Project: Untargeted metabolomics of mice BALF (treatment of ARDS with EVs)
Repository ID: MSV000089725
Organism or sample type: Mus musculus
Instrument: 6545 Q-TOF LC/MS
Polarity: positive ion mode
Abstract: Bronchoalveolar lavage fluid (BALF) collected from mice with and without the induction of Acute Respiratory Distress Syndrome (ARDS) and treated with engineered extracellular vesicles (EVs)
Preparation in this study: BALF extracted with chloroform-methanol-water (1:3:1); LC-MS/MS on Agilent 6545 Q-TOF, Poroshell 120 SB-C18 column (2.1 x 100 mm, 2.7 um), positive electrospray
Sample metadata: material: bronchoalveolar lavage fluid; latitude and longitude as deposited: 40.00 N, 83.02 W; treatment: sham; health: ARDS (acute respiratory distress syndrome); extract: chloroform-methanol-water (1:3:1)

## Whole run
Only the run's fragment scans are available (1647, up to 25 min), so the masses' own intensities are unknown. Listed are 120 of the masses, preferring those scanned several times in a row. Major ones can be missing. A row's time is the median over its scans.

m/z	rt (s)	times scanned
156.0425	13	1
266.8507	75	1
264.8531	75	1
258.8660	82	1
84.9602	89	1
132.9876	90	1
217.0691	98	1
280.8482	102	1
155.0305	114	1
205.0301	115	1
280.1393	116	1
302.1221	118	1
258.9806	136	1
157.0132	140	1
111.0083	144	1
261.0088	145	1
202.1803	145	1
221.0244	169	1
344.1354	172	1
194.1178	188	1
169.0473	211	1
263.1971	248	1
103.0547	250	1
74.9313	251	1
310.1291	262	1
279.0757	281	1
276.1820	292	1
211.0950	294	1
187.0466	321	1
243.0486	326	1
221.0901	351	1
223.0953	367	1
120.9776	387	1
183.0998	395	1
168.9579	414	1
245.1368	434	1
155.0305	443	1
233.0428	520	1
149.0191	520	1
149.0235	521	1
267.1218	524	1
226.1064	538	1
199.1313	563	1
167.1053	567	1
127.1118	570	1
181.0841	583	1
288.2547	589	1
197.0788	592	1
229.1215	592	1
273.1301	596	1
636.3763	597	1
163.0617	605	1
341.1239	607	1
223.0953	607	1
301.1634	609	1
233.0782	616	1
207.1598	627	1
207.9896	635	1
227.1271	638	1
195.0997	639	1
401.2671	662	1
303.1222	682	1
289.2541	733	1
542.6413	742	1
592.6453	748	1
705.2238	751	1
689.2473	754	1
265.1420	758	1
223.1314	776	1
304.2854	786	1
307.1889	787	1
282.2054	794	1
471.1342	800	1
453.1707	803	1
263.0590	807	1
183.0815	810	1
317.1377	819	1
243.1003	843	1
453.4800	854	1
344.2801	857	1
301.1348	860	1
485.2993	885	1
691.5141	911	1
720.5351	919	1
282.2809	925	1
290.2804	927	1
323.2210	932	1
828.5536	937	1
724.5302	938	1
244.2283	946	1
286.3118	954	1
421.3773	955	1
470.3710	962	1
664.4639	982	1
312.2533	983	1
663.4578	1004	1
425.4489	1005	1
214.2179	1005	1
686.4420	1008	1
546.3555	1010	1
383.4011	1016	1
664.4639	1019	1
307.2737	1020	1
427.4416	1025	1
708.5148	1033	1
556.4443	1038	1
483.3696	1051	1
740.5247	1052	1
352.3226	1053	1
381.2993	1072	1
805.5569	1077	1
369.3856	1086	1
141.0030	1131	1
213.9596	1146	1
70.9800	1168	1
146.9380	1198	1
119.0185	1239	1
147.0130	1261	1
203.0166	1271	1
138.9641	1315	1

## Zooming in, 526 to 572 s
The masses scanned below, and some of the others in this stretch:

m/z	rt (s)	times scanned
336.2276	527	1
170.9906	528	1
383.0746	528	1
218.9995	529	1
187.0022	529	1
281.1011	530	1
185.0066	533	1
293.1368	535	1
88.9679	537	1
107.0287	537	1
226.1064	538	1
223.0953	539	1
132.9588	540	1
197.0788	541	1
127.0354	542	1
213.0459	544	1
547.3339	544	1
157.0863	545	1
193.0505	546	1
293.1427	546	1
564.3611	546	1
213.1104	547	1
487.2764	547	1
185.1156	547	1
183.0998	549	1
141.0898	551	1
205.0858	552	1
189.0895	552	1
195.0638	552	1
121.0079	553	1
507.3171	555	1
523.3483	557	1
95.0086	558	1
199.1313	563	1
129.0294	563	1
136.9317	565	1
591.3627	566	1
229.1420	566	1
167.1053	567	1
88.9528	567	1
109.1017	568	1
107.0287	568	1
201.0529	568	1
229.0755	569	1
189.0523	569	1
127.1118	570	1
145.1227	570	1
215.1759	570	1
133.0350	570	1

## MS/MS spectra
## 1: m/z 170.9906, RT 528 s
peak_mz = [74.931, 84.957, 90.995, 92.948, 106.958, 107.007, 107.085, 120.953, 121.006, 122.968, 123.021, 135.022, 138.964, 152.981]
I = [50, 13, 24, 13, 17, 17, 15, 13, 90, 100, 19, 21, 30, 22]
Likely inorganic or metal-containing ion.

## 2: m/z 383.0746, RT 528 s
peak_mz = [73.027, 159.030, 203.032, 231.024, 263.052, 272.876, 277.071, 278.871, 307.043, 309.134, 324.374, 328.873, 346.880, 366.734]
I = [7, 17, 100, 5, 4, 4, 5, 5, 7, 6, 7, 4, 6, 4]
Ion formula probably C18H16NaO8+.
Annotated peaks: 159.030 = C6H7O5+; 203.032 = C9H8NaO4+; 263.052 = C11H12NaO6+; 277.071 = C14H13O6+; 307.043 = C12H12NaO8+ (C6H4 lost)

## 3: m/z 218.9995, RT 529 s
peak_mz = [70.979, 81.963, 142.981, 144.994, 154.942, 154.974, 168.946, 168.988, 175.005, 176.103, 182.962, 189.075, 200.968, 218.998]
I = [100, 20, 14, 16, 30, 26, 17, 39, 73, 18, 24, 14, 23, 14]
Likely inorganic or metal-containing ion.

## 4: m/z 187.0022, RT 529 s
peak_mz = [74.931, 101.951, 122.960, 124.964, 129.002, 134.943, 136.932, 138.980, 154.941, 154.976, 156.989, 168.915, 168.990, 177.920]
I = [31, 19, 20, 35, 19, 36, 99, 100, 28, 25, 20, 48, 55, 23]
Ion formula probably C3H8O7P+. This scan alone may not settle the call. Much of the strong signal is not assigned to this ion.

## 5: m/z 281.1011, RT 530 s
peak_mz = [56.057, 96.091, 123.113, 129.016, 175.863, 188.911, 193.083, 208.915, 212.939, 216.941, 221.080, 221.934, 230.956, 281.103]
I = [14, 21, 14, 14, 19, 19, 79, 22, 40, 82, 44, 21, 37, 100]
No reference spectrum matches. No confident formula. Losses from the precursor: C2H4O2 to 221.080.

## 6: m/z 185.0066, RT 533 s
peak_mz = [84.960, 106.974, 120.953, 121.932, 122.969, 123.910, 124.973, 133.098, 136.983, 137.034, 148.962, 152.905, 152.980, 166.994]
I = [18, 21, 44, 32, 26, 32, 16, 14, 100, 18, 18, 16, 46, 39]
Likely inorganic or metal-containing ion.

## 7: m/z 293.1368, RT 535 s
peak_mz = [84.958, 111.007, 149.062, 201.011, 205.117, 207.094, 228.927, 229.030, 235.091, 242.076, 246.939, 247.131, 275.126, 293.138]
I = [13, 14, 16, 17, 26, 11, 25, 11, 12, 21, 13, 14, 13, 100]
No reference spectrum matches. No confident formula. Losses from the precursor: H2O to 275.126, CH2O2 to 247.131.

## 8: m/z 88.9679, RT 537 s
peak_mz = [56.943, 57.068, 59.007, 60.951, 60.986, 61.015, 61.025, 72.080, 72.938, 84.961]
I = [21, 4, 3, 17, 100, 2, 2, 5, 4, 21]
Likely inorganic or metal-containing ion.

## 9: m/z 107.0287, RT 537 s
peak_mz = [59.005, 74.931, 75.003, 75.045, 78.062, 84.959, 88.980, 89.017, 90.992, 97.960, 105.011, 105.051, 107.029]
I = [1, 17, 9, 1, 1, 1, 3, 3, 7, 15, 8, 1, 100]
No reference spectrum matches. No confident formula. Losses from the precursor: H2O to 89.017, CH4O to 75.003.

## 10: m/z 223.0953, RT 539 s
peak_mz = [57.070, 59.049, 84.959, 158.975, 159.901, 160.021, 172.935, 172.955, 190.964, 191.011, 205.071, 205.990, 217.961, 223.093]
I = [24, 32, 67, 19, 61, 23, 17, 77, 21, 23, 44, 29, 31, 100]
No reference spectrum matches. No confident formula.

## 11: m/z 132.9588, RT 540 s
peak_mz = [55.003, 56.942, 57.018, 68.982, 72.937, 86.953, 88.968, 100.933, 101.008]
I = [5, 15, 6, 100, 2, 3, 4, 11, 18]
Likely inorganic or metal-containing ion.

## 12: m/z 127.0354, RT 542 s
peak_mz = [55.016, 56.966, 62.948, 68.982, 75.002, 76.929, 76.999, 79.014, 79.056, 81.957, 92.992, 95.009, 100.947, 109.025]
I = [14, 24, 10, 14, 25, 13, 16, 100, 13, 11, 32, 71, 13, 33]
Probably not a sample metabolite as such: magnesium adduct ion, MgC3H7N2O2+. This scan alone may not settle the call.

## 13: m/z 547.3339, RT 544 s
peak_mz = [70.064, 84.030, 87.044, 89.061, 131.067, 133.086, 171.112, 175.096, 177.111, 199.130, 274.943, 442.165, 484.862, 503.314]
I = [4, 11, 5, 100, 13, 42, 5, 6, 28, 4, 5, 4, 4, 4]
Tentatively dodecaethylene glycol, OCCOCCOCCOCCOCCOCCOCCOCCOCCOCCOCCOCCO (C24H50O13, [M+H]+). This ion alone may not settle the call.
Annotated peaks: 87.044 = C4H7O2+; 89.061 = C4H9O2+; 133.086 = C6H13O3+; 175.096 = C8H15O4+

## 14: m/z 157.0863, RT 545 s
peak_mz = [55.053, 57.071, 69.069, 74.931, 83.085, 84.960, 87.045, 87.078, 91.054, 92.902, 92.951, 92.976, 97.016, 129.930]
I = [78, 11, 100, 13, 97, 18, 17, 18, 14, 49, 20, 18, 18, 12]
Ion formula C8H13O3+; adduct and structure open.
Annotated peaks: 55.053 = C4H7+; 57.071 = C4H9+; 69.069 = C5H9+ (C3H4O3 lost); 83.085 = C6H11+ (C2H2O3 lost); 87.045 = C4H7O2+ (C4H6O lost); 91.054 = C7H7+

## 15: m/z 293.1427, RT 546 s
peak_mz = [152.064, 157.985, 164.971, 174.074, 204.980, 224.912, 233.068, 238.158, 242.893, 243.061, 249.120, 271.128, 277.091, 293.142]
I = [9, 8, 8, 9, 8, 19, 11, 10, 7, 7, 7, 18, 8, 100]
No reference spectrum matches. No confident formula.

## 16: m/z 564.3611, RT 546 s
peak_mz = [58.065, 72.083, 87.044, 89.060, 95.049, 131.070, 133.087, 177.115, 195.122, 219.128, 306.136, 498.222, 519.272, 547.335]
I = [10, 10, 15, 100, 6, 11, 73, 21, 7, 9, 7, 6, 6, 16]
Elutes with scan 13, and the two masses fit one molecule, C24H50O13, as [M+H]+ there and [M+NH4]+ here. So this ion is probably C24H54NO13+.
Annotated peaks: 87.044 = C4H7O2+; 89.060 = C4H9O2+; 95.049 = C6H7O+; 131.070 = C6H11O3+; 133.087 = C6H13O3+; 177.115 = C11H15NO+•; 195.122 = C8H19O5+; 547.335 = C24H51O13+ (NH3 lost)

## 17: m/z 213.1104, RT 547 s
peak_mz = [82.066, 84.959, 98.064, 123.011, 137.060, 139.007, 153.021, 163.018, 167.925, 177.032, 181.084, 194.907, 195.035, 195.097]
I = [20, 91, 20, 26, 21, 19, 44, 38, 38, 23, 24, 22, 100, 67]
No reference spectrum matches. No confident formula. Losses from the precursor: CH4O to 181.084.

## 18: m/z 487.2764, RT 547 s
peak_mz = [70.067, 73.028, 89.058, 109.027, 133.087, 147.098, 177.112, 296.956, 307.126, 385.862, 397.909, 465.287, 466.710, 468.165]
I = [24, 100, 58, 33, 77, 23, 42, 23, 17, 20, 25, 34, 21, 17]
Ion formula C21H43O12+; adduct and structure open.

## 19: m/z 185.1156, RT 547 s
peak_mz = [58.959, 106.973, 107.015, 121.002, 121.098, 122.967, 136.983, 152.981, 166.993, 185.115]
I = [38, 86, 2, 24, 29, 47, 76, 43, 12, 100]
Ion formula C8H18NaO3+; adduct and structure open. This ion alone may not settle the call. Much of the strong signal is not assigned to this ion.

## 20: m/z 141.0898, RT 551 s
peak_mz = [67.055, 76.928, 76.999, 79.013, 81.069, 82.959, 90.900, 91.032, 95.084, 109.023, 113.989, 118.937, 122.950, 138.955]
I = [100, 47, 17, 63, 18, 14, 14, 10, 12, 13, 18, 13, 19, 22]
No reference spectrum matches. No confident formula. Losses from the precursor: CH2O2 to 95.084, C2H4O2 to 81.069.

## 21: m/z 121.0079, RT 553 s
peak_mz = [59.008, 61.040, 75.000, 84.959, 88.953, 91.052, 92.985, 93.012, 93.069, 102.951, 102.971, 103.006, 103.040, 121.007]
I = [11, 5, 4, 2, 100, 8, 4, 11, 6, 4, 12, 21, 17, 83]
Likely inorganic or metal-containing ion.

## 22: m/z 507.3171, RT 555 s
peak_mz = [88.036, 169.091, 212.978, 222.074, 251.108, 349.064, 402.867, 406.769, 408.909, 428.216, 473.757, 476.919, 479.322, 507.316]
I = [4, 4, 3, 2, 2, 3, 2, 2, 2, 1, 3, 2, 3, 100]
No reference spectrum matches. No confident formula. Losses from the precursor: CO to 479.322.

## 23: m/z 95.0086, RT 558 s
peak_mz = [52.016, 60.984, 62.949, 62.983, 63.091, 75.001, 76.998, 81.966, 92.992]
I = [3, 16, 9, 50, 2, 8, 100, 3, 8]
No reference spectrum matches. No confident formula. Losses from the precursor: H2O to 76.998, CH4O to 62.983.

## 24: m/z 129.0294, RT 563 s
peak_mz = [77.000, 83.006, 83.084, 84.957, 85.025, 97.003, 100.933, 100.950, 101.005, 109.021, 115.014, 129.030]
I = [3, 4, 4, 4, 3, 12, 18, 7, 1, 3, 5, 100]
Likely inorganic or metal-containing ion. This scan alone may not settle the call.

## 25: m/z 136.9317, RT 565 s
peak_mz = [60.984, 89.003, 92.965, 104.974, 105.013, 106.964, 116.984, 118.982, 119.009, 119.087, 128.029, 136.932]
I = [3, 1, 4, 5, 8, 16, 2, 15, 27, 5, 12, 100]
Likely inorganic or metal-containing ion. This scan alone may not settle the call.

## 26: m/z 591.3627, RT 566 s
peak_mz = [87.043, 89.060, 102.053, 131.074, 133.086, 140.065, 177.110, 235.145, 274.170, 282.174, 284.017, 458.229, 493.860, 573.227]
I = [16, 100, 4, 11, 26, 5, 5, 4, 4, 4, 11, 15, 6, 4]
[M+H]+ of C26H54O14, probably HO-PEG13-OH, OCCOCCOCCOCCOCCOCCOCCOCCOCCOCCOCCOCCOCCO. This scan alone may not settle the call.
Possible structures for C26H54O14 [M+H]+ (probability): HO-PEG13-OH, OCCOCCOCCOCCOCCOCCOCCOCCOCCOCCOCCOCCOCCO (0.77); none of these (0.23)
Annotated peaks: 89.060 = C4H9O2+ (*CCOCCO); 133.086 = C6H13O3+ (*CCOCCOCCO)

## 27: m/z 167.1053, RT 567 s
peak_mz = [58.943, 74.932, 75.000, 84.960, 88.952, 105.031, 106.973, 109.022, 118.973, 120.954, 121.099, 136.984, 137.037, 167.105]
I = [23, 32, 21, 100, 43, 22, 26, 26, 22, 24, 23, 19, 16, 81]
Ion formula probably C8H16NaO2+. This ion alone may not settle the call. Much of the strong signal is not assigned to this ion.

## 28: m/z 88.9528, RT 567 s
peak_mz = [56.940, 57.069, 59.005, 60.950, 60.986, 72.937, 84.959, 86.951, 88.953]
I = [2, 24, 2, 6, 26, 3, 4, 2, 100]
Likely inorganic or metal-containing ion.

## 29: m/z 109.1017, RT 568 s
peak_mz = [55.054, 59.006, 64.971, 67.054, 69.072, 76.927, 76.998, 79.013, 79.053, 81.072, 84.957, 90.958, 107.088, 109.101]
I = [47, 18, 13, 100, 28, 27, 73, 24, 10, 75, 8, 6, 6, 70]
Ion formula probably C8H13+. This scan alone may not settle the call.

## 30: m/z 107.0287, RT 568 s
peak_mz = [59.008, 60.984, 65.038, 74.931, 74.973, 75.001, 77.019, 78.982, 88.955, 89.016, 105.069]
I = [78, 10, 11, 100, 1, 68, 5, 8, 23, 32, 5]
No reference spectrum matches. No confident formula. Losses from the precursor: CH4O to 75.001.

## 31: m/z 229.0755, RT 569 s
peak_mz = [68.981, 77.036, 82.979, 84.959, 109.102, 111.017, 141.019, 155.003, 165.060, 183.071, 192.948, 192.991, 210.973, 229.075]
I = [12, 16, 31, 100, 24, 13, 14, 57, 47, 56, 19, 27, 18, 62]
Probably not a sample metabolite as such: calcium adduct ion, CaC9H17O4+.

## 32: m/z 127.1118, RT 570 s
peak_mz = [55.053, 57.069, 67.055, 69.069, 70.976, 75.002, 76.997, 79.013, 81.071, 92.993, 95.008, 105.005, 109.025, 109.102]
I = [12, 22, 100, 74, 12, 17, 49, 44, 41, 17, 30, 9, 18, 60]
Ion formula C8H15O+; adduct and structure open. This ion alone may not settle the call.
Annotated peaks: 55.053 = C4H7+ (C4H8O lost); 67.055 = C5H7+ (C3H8O lost); 69.069 = C5H9+ (C3H6O lost); 81.071 = C6H9+ (C2H6O lost); 109.102 = C8H13+ (H2O lost)

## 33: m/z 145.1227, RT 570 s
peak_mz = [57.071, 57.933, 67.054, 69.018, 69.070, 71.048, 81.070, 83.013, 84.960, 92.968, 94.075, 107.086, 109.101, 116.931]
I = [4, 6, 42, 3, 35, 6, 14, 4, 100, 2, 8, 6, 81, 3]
Ion formula C8H17O2+; adduct and structure open. This ion alone may not settle the call.
Annotated peaks: 57.071 = C4H9+ (C4H8O2 lost); 67.054 = C5H7+; 69.070 = C5H9+ (C3H8O2 lost); 81.070 = C6H9+; 109.101 = C8H13+ (2 H2O lost)

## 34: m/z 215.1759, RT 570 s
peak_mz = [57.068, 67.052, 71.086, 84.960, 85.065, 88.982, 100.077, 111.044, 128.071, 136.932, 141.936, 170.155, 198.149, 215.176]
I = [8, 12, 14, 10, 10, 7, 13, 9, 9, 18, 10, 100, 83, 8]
C11H23N2O2+; most likely C11H22N2O2 as [M+H]+. No structure assigned. Class: Fatty Acyls.
Possible structures for C11H22N2O2 [M+H]+ (probability): N'-pentylhexanediamide, CCCCCNC(=O)CCCCC(N)=O (0.38); CCC(C)CNC(=O)CCCCC(N)=O (in silico) (0.07); N'-(3-methylbutyl)hexanediamide, CC(C)CCNC(=O)CCCCC(N)=O (0.04); none of these (0.51)
Annotated peaks: 71.086 = C5H11+; 85.065 = C5H9O+; 100.077 = C5H10NO+; 111.044 = C6H7O2+; 128.071 = C6H10NO2+ (C5H13N lost); 170.155 = C10H20NO+ (CH3NO lost); 198.149 = C11H20NO2+ (NH3 lost); 215.176 = precursor

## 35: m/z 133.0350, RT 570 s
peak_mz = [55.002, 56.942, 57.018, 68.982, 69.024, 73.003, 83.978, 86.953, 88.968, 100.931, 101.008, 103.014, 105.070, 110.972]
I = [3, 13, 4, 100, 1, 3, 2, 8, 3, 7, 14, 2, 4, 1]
Probably not a sample metabolite as such: magnesium adduct ion, MgC3H9O4+.

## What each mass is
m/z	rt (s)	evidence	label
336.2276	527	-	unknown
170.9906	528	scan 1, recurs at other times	probably an inorganic or metal-containing ion (perhaps background, or a peak's tail)
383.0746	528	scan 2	tentatively C18H16NaO8+
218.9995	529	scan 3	probably an inorganic or metal-containing ion
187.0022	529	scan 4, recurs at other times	tentatively C3H8O7P+ (the spectrum may be mixed) (perhaps background, or a peak's tail)
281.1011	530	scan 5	unknown
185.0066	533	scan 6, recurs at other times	probably an inorganic or metal-containing ion (perhaps background, or a peak's tail)
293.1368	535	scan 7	unknown
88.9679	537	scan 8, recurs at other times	probably an inorganic or metal-containing ion (perhaps background, or a peak's tail)
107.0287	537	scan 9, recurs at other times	unknown (perhaps background, or a peak's tail)
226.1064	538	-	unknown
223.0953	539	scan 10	unknown
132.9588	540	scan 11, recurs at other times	probably an inorganic or metal-containing ion (perhaps background, or a peak's tail)
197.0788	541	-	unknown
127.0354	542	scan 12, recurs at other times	probably a magnesium adduct ion (perhaps background, or a peak's tail)
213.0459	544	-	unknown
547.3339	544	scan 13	tentatively dodecaethylene glycol, C24H50O13 [M+H]+, usually a lab contaminant
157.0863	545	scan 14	C8H13O3+
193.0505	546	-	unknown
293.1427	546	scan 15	unknown
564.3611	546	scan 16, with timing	probably [M+NH4]+ of the molecule that gives 547.3339 (tentatively dodecaethylene glycol), usually a lab contaminant
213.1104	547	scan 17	unknown
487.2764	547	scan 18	probably C21H43O12+
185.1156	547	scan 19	probably C8H18NaO3+ (the spectrum may be mixed)
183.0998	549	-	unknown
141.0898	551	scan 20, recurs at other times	unknown (perhaps background, or a peak's tail)
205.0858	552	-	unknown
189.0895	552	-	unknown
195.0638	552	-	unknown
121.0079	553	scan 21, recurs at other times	probably an inorganic or metal-containing ion (perhaps background, or a peak's tail)
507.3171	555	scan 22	unknown
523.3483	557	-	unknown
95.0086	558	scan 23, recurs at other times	unknown (perhaps background, or a peak's tail)
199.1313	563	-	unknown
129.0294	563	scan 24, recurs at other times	probably an inorganic or metal-containing ion (perhaps background, or a peak's tail)
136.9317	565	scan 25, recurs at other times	probably an inorganic or metal-containing ion (perhaps background, or a peak's tail)
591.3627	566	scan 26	likely HO-PEG13-OH, C26H54O14 [M+H]+, usually a lab contaminant
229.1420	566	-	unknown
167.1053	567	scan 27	tentatively C8H16NaO2+ (the spectrum may be mixed)
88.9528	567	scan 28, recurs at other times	probably an inorganic or metal-containing ion (perhaps background, or a peak's tail)
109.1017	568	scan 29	tentatively C8H13+
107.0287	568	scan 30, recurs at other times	unknown (perhaps background, or a peak's tail)
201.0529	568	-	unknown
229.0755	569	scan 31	probably a calcium adduct ion
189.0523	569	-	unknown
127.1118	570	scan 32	probably C8H15O+
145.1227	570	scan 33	probably C8H17O2+
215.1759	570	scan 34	probably C11H22N2O2 [M+H]+
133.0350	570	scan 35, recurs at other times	probably a magnesium adduct ion (perhaps background, or a peak's tail)

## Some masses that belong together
- At 544 s, 2 masses probably come from one molecule, tentatively dodecaethylene glycol (C24H50O13), usually a lab contaminant: 547.3339 [M+H]+ and 564.3611 [M+NH4]+.